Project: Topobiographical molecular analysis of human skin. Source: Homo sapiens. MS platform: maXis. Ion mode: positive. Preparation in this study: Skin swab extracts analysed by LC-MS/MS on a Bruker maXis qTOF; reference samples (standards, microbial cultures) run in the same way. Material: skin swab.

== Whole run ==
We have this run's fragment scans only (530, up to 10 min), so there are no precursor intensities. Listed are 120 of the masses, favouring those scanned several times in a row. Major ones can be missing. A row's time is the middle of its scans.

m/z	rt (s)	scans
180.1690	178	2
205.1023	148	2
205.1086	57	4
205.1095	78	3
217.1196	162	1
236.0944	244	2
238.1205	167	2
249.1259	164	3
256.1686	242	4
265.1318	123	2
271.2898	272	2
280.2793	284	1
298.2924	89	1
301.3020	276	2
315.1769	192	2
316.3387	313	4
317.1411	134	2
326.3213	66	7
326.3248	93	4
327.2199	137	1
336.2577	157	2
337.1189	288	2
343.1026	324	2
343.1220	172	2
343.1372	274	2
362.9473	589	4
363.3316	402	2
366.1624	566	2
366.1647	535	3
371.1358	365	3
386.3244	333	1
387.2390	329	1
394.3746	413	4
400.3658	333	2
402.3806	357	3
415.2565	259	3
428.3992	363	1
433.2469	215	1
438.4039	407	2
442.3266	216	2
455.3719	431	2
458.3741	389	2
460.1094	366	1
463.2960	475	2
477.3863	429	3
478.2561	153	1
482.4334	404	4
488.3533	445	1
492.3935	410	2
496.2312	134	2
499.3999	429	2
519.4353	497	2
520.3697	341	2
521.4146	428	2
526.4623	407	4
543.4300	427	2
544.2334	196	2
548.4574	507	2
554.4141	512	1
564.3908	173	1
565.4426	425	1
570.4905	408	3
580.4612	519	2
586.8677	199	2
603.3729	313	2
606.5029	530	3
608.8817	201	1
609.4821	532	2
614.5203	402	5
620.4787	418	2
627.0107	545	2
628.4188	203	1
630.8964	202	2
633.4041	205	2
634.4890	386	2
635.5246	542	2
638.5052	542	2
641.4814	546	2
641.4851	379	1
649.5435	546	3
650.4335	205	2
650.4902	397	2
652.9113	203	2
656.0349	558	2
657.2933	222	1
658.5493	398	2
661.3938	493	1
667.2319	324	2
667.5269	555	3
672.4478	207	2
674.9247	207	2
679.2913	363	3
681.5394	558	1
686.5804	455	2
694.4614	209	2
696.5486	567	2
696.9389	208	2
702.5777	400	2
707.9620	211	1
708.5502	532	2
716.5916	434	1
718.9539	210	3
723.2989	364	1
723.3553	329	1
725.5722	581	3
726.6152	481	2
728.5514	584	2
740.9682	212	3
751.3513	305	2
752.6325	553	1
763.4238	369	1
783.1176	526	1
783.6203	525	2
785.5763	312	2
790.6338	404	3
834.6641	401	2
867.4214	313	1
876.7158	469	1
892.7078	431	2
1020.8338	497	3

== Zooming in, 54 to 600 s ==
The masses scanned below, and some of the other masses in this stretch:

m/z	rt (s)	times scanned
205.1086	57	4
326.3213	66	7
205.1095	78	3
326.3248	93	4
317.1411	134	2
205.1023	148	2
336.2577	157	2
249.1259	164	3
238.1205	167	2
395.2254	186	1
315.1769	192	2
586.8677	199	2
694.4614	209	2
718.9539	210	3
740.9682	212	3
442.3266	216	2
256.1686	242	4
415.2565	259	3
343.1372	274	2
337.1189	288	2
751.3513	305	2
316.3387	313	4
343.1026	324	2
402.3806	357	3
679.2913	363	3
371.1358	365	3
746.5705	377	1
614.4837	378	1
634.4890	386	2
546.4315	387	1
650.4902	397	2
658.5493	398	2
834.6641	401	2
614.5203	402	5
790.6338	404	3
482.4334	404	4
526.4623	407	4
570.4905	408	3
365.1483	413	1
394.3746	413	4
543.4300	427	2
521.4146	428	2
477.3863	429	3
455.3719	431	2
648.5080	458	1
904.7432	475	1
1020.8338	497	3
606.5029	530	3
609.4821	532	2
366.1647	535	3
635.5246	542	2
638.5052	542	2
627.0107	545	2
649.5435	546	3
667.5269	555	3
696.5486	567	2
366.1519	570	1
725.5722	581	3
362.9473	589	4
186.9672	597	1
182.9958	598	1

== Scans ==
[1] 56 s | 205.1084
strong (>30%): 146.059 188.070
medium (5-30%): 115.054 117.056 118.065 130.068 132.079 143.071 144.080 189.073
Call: Tentative composition C10H13N4O+. This ion alone may not settle the call.

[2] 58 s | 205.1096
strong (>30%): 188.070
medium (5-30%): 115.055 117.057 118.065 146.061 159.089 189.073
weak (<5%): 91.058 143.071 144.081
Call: Probably not a sample metabolite as such: calcium adduct ion, CaC6H19N3O2+. A better scan would help confirm this. (p = 0.66)

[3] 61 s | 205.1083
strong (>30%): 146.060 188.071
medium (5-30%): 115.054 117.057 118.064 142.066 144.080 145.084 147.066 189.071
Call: Probably not a sample metabolite as such: calcium adduct ion, CaC6H19N3O2+. (p = 0.71)

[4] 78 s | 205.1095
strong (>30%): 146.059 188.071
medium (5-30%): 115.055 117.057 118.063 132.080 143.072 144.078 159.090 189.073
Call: Probably not a sample metabolite as such: calcium adduct ion, CaC6H19N3O2+. A better scan would help confirm this. (p = 0.53)

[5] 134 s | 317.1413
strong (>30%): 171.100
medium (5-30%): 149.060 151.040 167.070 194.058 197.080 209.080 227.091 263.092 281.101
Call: Tentative composition C18H21O5+. A better scan would help confirm this. (p = 0.61).
Peak assignments:
- 149.060 = C9H9O2+ loss of C9H12O3
- 167.070 = C9H11O3+ loss of C9H10O2
- 171.100 = C9H15O3+ loss of C9H6O2
- 197.080 = C10H13O4+ loss of C8H8O
- 209.080 = C11H13O4+ loss of C7H8O
- 227.091 = C11H15O5+ loss of C7H6
- 263.092 = C14H15O5+ loss of C4H6

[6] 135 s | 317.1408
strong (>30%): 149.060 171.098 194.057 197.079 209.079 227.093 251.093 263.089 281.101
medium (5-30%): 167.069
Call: Likely formula C18H20O5 ([M+H]+, ion C18H21O5+). A better scan would help confirm this. (p = 0.78).
Peak assignments:
- 149.060 = C9H9O2+ loss of C9H12O3
- 167.069 = C9H11O3+ loss of C9H10O2
- 197.079 = C10H13O4+ loss of C8H8O
- 209.079 = C11H13O4+ loss of C7H8O
- 227.093 = C11H15O5+ loss of C7H6
- 251.093 = C13H15O5+ loss of C5H6
- 263.089 = C14H15O5+ loss of C4H6

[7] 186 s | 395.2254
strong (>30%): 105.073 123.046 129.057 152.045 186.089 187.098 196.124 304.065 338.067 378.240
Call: Tentative composition C18H35O9+. This ion alone may not settle the call.

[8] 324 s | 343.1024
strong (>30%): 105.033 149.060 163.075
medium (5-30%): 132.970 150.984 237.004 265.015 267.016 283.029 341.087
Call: Probably not a sample metabolite as such: calcium adduct ion, CaC18H23O2S+. (p = 0.55)

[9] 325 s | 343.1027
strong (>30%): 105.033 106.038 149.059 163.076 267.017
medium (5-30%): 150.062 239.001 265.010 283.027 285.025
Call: Probably not a sample metabolite as such: calcium adduct ion, CaC18H23O2S+. (p = 0.55)

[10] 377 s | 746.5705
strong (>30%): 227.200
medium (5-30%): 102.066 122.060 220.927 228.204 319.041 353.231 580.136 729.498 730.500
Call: Tentative composition C41H81NO8P+. (p = 0.58).
Peak assignments:
- 227.200 = C14H27O2+
- 353.231 = C20H33O5+

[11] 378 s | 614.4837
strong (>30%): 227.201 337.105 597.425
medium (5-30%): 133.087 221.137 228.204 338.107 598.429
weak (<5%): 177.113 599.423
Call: Tentative composition C31H68NO10+.

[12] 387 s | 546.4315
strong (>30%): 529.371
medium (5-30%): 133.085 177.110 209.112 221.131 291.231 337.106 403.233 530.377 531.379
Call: Tentative composition C30H60NO7+. A better scan would help confirm this. Some main peaks are unassigned, so the spectrum may be mixed.

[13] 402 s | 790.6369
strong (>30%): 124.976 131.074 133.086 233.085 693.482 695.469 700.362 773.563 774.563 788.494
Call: Tentative composition C44H89NO8P+. A better scan would help confirm this.

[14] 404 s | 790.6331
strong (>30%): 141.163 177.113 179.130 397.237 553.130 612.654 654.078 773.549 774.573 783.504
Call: Tentative composition C44H89NO8P+.

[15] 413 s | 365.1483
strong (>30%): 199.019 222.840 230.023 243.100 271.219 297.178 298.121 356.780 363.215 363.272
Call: Tentative composition C19H22N2NaO4+. This ion alone may not settle the call.

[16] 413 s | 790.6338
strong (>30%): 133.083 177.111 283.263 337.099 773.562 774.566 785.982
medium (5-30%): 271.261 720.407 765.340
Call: Tentative composition C44H89NO8P+. A better scan would help confirm this.

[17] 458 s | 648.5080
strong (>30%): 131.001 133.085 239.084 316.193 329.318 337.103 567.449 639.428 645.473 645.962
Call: Tentative composition C35H72N2O6P+. What was isolated is the M+1 isotope of that ion.

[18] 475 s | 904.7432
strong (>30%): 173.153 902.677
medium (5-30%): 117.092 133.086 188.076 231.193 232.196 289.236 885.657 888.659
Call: Tentative composition C58H98NO6+. A better scan would help confirm this.

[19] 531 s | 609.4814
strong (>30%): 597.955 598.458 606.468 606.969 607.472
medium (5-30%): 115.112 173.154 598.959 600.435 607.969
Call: Tentative composition C35H65N2O6+. This ion alone may not settle the call.

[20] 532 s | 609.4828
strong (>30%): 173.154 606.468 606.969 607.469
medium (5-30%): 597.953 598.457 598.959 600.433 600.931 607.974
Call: Tentative composition C35H65N2O6+. This ion alone may not settle the call.

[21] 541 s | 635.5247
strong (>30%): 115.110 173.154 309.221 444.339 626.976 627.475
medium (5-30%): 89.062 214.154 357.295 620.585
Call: Tentative composition C39H71O6+. A better scan would help confirm this.

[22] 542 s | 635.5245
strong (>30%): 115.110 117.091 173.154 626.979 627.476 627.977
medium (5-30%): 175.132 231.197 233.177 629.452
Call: Tentative composition C39H71O6+. A better scan would help confirm this.

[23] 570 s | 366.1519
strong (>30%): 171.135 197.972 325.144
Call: Tentative composition C16H25NNaO7+. This ion alone may not settle the call.

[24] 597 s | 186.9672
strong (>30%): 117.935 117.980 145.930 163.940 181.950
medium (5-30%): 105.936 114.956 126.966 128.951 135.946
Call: Reads as inorganic or metal-containing ion. (p = 0.80)

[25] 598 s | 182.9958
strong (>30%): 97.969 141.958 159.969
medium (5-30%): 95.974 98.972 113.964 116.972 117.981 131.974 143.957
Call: Reads as inorganic or metal-containing ion. (p = 0.80)

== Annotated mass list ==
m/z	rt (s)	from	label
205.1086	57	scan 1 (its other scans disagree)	tentatively C10H13N4O+
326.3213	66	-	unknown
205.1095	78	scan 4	probably a calcium adduct ion
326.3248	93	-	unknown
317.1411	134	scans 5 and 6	probably C18H20O5 [M+H]+
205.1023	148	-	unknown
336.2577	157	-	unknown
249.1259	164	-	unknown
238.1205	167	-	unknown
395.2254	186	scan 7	tentatively C18H35O9+
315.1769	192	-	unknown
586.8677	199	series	likely a PEG-type polymer or detergent, in a series with steps of C2H4O
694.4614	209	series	likely a PEG-type polymer or detergent, in a series with steps of C2H4O
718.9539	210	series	likely a PEG-type polymer or detergent, in a series with steps of C2H4O
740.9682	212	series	likely a PEG-type polymer or detergent, in a series with steps of C2H4O
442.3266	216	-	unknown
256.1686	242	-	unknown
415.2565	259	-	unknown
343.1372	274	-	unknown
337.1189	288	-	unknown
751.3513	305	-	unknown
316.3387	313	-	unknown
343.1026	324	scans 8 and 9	probably a calcium adduct ion
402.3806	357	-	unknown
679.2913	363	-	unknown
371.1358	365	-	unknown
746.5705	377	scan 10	tentatively C41H81NO8P+
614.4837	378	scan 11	tentatively C31H68NO10+
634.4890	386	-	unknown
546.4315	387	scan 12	tentatively C30H60NO7+ (the spectrum may be mixed)
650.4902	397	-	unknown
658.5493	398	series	likely a PEG-type polymer or detergent, in a series with steps of C2H4O
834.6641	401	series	likely a PEG-type polymer or detergent, in a series with steps of C2H4O
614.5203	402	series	likely a PEG-type polymer or detergent, in a series with steps of C2H4O
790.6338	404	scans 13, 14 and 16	tentatively C44H89NO8P+, in a PEG-type series, so probably a contaminant
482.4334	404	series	likely a PEG-type polymer or detergent, in a series with steps of C2H4O
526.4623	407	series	likely a PEG-type polymer or detergent, in a series with steps of C2H4O
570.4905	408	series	likely a PEG-type polymer or detergent, in a series with steps of C2H4O
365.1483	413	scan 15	tentatively C19H22N2NaO4+
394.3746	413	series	likely a PEG-type polymer or detergent, in a series with steps of C2H4O
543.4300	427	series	likely a PEG-type polymer or detergent, in a series with steps of C2H4O
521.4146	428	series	likely a PEG-type polymer or detergent, in a series with steps of C2H4O
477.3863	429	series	likely a PEG-type polymer or detergent, in a series with steps of C2H4O
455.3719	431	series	likely a PEG-type polymer or detergent, in a series with steps of C2H4O
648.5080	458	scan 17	perhaps an isotope peak of C35H72N2O6P+
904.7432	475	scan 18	tentatively C58H98NO6+
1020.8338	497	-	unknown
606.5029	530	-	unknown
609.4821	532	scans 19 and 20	tentatively C35H65N2O6+
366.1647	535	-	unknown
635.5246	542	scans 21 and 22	tentatively C39H71O6+
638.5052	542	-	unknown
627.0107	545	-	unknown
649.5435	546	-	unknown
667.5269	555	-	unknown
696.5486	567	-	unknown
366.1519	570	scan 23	tentatively C16H25NNaO7+
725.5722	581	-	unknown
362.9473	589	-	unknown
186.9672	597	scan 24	probably an inorganic or metal-containing ion
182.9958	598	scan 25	probably an inorganic or metal-containing ion